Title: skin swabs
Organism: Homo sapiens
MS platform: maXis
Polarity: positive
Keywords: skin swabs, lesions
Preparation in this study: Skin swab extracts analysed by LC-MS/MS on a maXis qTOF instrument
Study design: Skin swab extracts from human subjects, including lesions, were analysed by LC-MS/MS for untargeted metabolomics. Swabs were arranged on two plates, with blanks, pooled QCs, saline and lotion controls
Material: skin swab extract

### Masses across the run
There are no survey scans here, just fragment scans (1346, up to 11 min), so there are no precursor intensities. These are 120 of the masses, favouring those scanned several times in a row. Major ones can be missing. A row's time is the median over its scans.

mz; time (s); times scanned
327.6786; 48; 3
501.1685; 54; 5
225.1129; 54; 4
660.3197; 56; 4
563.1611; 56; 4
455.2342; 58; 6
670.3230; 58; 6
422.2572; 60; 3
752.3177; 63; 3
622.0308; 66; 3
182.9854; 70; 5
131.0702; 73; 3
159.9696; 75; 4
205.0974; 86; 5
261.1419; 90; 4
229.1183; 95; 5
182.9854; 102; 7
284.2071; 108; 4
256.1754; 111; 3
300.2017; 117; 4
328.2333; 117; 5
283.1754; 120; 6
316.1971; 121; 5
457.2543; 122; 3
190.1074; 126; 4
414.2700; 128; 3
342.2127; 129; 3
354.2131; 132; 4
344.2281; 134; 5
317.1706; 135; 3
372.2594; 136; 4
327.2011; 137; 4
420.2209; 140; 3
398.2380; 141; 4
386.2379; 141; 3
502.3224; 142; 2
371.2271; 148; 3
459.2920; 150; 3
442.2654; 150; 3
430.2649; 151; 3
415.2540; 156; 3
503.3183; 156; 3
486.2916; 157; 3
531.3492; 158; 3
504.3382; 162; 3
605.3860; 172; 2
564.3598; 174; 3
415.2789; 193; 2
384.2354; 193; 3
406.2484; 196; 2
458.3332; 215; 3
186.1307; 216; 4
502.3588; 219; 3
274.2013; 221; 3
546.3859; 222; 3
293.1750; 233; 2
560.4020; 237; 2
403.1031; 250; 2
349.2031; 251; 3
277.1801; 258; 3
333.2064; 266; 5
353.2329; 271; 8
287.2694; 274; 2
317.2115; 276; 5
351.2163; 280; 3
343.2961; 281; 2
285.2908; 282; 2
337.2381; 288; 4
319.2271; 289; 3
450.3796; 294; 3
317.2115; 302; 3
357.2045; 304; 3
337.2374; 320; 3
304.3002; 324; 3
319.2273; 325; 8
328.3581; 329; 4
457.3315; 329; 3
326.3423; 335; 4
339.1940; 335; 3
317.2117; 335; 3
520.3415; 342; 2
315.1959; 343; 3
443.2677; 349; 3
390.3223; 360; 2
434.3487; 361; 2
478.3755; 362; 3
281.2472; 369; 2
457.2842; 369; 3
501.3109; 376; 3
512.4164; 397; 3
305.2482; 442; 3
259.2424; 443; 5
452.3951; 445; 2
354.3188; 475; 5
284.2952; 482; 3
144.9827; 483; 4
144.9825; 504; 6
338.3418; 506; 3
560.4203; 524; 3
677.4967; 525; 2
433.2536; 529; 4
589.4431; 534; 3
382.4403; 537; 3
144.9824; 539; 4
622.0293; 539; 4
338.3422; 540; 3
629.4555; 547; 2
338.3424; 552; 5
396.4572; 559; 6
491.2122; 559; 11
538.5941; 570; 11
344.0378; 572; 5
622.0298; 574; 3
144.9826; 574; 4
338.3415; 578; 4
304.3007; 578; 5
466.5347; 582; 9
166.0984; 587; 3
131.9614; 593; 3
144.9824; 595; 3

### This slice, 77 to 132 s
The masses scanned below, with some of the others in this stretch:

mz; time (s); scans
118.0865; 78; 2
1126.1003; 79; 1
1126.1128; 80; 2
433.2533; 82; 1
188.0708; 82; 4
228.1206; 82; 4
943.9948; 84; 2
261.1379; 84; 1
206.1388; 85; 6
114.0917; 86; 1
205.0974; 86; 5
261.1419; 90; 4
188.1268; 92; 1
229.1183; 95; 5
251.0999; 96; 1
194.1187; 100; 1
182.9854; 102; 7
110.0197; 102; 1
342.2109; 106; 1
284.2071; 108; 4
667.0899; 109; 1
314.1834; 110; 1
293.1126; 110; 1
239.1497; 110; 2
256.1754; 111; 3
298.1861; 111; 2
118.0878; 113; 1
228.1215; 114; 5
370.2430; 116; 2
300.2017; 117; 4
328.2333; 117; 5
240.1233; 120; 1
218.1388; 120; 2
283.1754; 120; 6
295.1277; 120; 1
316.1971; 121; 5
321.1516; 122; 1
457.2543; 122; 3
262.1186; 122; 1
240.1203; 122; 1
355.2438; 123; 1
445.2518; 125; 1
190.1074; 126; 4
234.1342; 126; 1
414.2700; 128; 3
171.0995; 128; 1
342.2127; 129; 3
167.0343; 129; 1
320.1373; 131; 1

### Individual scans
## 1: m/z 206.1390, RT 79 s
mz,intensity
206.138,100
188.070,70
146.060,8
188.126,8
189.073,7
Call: Tentative composition C9H20NO4+.

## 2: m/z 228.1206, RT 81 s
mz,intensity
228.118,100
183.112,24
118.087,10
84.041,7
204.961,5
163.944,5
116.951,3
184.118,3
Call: The ion is C9H19NNaO4+. This ion alone may not settle the call.

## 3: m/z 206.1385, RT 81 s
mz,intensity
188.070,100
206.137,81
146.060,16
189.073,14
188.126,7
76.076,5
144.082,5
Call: The ion is C9H20NO4+. Much of the strong signal is not assigned to this ion.

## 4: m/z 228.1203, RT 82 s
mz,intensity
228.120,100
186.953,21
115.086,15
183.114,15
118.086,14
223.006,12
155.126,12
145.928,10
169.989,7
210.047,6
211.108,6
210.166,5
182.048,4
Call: The ion is C9H19NNaO4+. This ion alone may not settle the call.

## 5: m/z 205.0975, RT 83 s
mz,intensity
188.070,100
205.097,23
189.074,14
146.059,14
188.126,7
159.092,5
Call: The ion is C11H13N2O2+. Confidence 1.00.
Annotated peaks: 146.059 C9H8NO+ (C2H5NO lost); 159.092 C10H11N2+ (CH2O2 lost); 188.070 C11H10NO2+ (NH3 lost); 205.097 precursor

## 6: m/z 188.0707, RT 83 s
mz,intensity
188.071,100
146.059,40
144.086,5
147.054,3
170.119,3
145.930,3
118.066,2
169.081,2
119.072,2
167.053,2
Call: The ion is C11H10NO2+. Confidence 1.00.
Annotated peaks: 118.066 C8H8N+ (C3H2O2 lost); 146.059 C9H8NO+ (C2H2O lost); 188.071 precursor

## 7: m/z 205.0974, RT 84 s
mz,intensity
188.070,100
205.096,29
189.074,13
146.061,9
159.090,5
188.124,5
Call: The ion is C11H13N2O2+. Confidence 1.00.
Annotated peaks: 146.061 C9H8NO+ (C2H5NO lost); 159.090 C10H11N2+ (CH2O2 lost); 188.070 C11H10NO2+ (NH3 lost); 205.096 precursor

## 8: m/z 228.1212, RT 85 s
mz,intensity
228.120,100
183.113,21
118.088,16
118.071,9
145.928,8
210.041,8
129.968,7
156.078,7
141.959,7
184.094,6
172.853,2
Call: The ion is C9H19NNaO4+. This ion alone may not settle the call.

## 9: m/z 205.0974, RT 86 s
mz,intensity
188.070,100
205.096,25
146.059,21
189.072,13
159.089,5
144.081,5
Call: The ion is C11H13N2O2+. Confidence 1.00.
Annotated peaks: 144.081 C10H10N+ (CH3NO2 lost); 146.059 C9H8NO+ (C2H5NO lost); 188.070 C11H10NO2+ (NH3 lost); 205.096 precursor

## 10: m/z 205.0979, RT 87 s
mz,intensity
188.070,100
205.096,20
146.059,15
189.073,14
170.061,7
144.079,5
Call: Likely Tryptophan, NC(Cc1c[nH]c2ccccc12)C(=O)O (C11H12N2O2, [M+H]+). Confidence 0.82.
Annotated peaks: 144.079 C10H10N+ (CH3NO2 lost); 146.059 C9H8NO+ (C2H5NO lost); 170.061 C11H8NO+ (H2O + NH3 lost); 188.070 C11H10NO2+ (NH3 lost); 205.096 precursor
Structure candidates for C11H12N2O2 [M+H]+, most likely first: 0.82 Tryptophan, NC(Cc1c[nH]c2ccccc12)C(=O)O; 0.18 something else

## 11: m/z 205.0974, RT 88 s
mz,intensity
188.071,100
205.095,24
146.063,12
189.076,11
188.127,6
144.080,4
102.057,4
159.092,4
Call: Likely Tryptophan, NC(Cc1c[nH]c2ccccc12)C(=O)O (C11H12N2O2, [M+H]+). A better scan would help confirm this. Confidence 0.72.
Annotated peaks: 144.080 C10H10N+ (CH3NO2 lost); 159.092 C10H11N2+ tryptophan immonium; 188.071 C11H10NO2+ (NH3 lost); 205.095 precursor
Structure candidates for C11H12N2O2 [M+H]+, most likely first: 0.72 Tryptophan, NC(Cc1c[nH]c2ccccc12)C(=O)O; 0.28 something else

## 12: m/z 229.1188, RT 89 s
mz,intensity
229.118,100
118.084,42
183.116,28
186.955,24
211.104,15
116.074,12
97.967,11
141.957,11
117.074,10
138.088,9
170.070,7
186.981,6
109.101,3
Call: The ion is C10H17N2O4+. A better scan would help confirm this.

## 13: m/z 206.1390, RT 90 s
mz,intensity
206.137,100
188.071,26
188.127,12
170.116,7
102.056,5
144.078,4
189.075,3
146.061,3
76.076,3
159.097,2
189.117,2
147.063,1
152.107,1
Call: Tentative composition C9H20NO4+.

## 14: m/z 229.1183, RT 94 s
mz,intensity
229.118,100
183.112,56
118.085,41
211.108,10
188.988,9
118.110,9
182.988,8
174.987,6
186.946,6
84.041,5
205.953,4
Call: C10H17N2O4+; most likely C10H16N2O4 as [M+H]+. No structure assigned. Confidence 0.83.
Annotated peaks: 118.085 C5H12NO2+; 183.112 C9H15N2O2+ (CH2O2 lost); 211.108 C10H15N2O3+ (H2O lost); 229.118 precursor
Structure candidates for C10H16N2O4 [M+H]+, most likely first: 0.25 Pyroglutamylvaline, CC(C)C(NC(=O)C1CCC(=O)N1)C(=O)O; 0.75 something else

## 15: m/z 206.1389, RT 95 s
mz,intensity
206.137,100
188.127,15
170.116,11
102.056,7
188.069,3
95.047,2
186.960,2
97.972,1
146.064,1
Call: The ion is C9H20NO4+. Confidence 0.96.
Annotated peaks: 95.047 C6H7O+; 102.056 C4H8NO2+; 170.116 C9H16NO2+ (2 H2O lost); 188.127 C9H18NO3+ (H2O lost); 206.137 precursor

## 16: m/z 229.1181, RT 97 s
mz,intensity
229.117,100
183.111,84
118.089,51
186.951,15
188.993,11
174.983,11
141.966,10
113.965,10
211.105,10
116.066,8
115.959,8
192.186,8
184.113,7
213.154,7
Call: The ion is C10H17N2O4+. A better scan would help confirm this.

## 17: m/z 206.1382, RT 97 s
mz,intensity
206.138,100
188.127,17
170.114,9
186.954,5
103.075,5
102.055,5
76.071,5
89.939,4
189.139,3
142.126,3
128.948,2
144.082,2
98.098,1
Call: The ion is C9H20NO4+. A better scan would help confirm this.

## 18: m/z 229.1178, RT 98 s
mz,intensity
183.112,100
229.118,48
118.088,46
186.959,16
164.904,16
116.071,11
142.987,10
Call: C10H17N2O4+; most likely C10H16N2O4 as [M+H]+. No structure assigned. Confidence 0.89. Class: Carboxylic acids and derivatives.
Annotated peaks: 116.071 C5H10NO2+; 118.088 C5H12NO2+; 183.112 C9H15N2O2+ (CH2O2 lost); 229.118 precursor
Structure candidates for C10H16N2O4 [M+H]+, most likely first: 0.30 Pyroglutamylvaline, CC(C)C(NC(=O)C1CCC(=O)N1)C(=O)O; 0.11 3-(3,6-dioxo-5-propan-2-ylpiperazin-2-yl)propanoic acid, CC(C)C1NC(=O)C(CCC(=O)O)NC1=O; 0.59 something else

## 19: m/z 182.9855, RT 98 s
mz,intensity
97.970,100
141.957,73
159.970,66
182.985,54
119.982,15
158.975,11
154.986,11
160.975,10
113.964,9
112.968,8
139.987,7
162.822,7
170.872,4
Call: Likely inorganic or metal-containing ion. Confidence 0.80.

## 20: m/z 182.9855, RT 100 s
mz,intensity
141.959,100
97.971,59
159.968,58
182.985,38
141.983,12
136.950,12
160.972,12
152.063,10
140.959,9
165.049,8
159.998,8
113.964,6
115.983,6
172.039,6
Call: Likely inorganic or metal-containing ion. Confidence 0.80.

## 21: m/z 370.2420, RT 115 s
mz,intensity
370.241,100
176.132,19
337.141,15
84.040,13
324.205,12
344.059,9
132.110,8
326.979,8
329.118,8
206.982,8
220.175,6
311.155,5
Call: Tentative composition C16H36NO8+. A better scan would help confirm this.

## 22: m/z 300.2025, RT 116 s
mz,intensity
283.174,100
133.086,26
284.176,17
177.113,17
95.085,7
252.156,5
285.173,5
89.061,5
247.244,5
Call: Hexaethylene glycol, OCCOCCOCCOCCOCCOCCO; C12H26O7, [M+NH4]+. No standard was run. Confidence 0.93.
Annotated peaks: 89.061 C4H9O2+ from *CCOCCO; 95.085 C7H11+; 133.086 C6H13O3+ from *CCOCCOCCO; 283.174 C12H27O7+ (NH3 lost)
Structure candidates for C12H26O7 [M+NH4]+, most likely first: 0.93 Hexaethylene glycol, OCCOCCOCCOCCOCCOCCO; 0.07 something else

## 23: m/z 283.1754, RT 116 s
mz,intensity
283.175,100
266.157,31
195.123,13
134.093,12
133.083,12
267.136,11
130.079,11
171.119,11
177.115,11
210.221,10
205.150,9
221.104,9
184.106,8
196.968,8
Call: Elutes with scan 22, and the two masses fit one molecule, C12H26O7, as [M+NH4]+ there and [M+H]+ here. So this ion is probably C12H27O7+.

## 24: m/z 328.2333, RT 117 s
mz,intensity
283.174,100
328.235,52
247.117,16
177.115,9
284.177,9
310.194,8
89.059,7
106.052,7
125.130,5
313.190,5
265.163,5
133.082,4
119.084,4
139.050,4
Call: C14H34NO7+; most likely C14H30O7 as [M+NH4]+. No structure assigned. A better scan would help confirm this. Confidence 0.71.
Annotated peaks: 89.059 C4H9O2+; 119.084 C9H11+; 265.163 C12H25O6+; 283.174 C12H27O7+ (C2H7N lost); 328.235 precursor
Structure candidates for C14H30O7 [M+NH4]+, most likely first: 0.44 CCOCCOCCOCCOCCOCCOCCO; 0.56 something else

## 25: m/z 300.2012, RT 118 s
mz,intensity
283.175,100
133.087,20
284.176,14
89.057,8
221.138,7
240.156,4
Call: The ion is C12H30NO7+. This ion alone may not settle the call. Confidence 0.93.
Annotated peaks: 133.087 C6H13O3+; 221.138 C10H21O5+; 283.175 C12H27O7+ (NH3 lost)

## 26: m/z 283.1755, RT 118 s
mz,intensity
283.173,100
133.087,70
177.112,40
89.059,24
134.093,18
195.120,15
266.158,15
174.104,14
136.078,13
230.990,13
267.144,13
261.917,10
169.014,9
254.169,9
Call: Comes out with scan 22, and together they fit one molecule, C12H26O7, as [M+NH4]+ there and [M+H]+ here. [M+H]+ of C12H26O7; a weak lead is Hexaethylene glycol, OCCOCCOCCOCCOCCOCCO or something close to it. Confidence 0.65.
Annotated peaks: 89.059 C4H9O2+; 133.087 C6H13O3+; 177.112 C8H17O4+; 195.120 C8H19O5+ (C4H8O2 lost); 267.144 C11H23O7+ (CH4 lost); 283.173 precursor
Structure candidates for C12H26O7 [M+H]+, most likely first: 0.43 Hexaethylene glycol, OCCOCCOCCOCCOCCOCCO; 0.57 something else

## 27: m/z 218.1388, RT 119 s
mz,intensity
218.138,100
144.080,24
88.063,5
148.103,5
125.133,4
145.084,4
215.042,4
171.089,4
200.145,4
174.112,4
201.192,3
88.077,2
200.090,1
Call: Tentative composition C10H20NO4+. A better scan would help confirm this.

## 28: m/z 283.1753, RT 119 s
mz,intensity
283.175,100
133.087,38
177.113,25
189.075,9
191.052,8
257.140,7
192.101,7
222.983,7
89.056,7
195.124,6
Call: Comes out with scan 22, and together they fit one molecule, C12H26O7, as [M+NH4]+ there and [M+H]+ here. [M+H]+ of C12H26O7; best candidate, uncertain: Hexaethylene glycol, OCCOCCOCCOCCOCCOCCO. Confidence 0.65.
Annotated peaks: 133.087 C6H13O3+; 177.113 C8H17O4+; 195.124 C8H19O5+ (C4H8O2 lost); 283.175 precursor
Structure candidates for C12H26O7 [M+H]+, most likely first: 0.65 Hexaethylene glycol, OCCOCCOCCOCCOCCOCCO; 0.35 something else

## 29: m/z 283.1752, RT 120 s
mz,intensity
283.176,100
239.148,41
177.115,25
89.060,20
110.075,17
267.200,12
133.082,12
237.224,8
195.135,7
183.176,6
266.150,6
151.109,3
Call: Appears at about the same time as scan 22, and together they fit one molecule, C12H26O7, as [M+NH4]+ there and [M+H]+ here. [M+H]+ of C12H26O7; best candidate, uncertain: Hexaethylene glycol, OCCOCCOCCOCCOCCOCCO.

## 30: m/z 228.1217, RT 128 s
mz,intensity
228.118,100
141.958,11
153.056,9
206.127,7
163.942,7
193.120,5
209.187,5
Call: The ion is C9H19NNaO4+. This ion alone may not settle the call.

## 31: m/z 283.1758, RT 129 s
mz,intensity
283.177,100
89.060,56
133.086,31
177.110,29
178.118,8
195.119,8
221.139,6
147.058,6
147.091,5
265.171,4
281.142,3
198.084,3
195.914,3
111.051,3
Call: This mass peaks at the same time as that of scan 22, and the two masses fit one molecule, C12H26O7, as [M+NH4]+ there and [M+H]+ here. Hexaethylene glycol, OCCOCCOCCOCCOCCOCCO; C12H26O7, [M+H]+. No standard was run. Confidence 0.93.
Annotated peaks: 89.060 C4H9O2+ from *CCOCCO; 133.086 C6H13O3+ from *CCOCCOCCO; 177.110 C8H17O4+ from *CCOCCOCCOCCO; 221.139 C10H21O5+ from *CCOCCOCCOCCOCCO; 283.177 precursor
Structure candidates for C12H26O7 [M+H]+, most likely first: 0.93 Hexaethylene glycol, OCCOCCOCCOCCOCCOCCO; 0.07 something else

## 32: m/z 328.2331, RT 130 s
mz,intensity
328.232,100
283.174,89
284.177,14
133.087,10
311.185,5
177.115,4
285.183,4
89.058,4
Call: [M+NH4]+ of C14H30O7; best candidate, uncertain: CCOCCOCCOCCOCCOCCOCCO. Confidence 0.57. Class: Organooxygen compounds. A better scan would help confirm this.
Annotated peaks: 89.058 C4H9O2+; 133.087 C6H13O3+; 283.174 C12H27O7+ (C2H7N lost); 328.232 precursor
Structure candidates for C14H30O7 [M+NH4]+, most likely first: 0.57 CCOCCOCCOCCOCCOCCOCCO; 0.43 something else

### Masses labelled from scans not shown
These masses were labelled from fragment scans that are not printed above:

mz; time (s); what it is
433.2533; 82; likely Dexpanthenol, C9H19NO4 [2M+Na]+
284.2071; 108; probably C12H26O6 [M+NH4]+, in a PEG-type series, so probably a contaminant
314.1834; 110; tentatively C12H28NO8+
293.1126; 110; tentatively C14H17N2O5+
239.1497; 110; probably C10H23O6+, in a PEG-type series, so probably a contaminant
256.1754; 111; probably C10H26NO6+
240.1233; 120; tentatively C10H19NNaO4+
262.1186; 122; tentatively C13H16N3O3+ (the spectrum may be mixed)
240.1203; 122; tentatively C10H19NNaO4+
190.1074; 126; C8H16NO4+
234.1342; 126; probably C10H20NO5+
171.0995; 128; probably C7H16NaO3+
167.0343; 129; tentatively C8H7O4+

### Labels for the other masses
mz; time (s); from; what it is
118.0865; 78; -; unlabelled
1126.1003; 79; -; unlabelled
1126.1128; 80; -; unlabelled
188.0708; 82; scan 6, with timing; probably [M+H-NH3]+ of the molecule that gives 205.0974 (likely Tryptophan)
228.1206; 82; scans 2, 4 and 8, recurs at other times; probably C9H19NNaO4+ (perhaps background, or a peak's tail)
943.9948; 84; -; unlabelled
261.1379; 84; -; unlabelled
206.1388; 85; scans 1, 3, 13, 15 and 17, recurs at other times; tentatively C9H20NO4+ (perhaps background, or a peak's tail)
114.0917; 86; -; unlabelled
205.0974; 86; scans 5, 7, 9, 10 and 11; likely Tryptophan, C11H12N2O2 [M+H]+
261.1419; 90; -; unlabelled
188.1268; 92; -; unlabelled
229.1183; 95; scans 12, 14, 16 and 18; probably C10H16N2O4 [M+H]+
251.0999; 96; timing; probably [M+Na]+ of the molecule that gives 229.1183 (C10H16N2O4)
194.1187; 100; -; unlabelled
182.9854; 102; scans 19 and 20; probably an inorganic or metal-containing ion
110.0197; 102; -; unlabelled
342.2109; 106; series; probably an ethoxylated polymer, one of a series with steps of C2H4O
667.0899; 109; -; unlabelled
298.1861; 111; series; probably an ethoxylated polymer, one of a series with steps of C2H4O
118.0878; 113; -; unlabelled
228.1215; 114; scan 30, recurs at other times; probably C9H19NNaO4+ (perhaps background, or a peak's tail)
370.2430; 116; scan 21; tentatively C16H36NO8+, in a PEG-type series, so probably a contaminant
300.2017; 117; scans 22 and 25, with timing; probably [M+NH4]+ of the molecule that gives 283.1754 (Hexaethylene glycol), usually a lab contaminant
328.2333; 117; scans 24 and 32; tentatively CCOCCOCCOCCOCCOCCOCCO, C14H30O7 [M+NH4]+, usually a lab contaminant
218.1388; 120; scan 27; tentatively C10H20NO4+
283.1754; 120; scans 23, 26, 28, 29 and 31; Hexaethylene glycol, C12H26O7 [M+H]+, usually a lab contaminant
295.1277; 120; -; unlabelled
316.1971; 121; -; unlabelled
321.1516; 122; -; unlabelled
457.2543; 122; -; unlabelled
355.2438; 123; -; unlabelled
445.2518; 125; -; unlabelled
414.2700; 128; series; probably an ethoxylated polymer, one of a series with steps of C2H4O
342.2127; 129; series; probably an ethoxylated polymer, one of a series with steps of C2H4O
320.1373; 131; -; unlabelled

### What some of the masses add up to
- At 86 s, 2 masses probably come from one molecule, likely Tryptophan (C11H12N2O2): 205.0974 [M+H]+ and 188.0708 [M+H-NH3]+.
- At 95 s, 2 masses probably come from one molecule, C10H16N2O4: 229.1183 [M+H]+ and 251.0999 [M+Na]+.
- At 120 s, 2 masses probably come from one molecule, Hexaethylene glycol (C12H26O7), usually a lab contaminant: 283.1754 [M+H]+ and 300.2017 [M+NH4]+.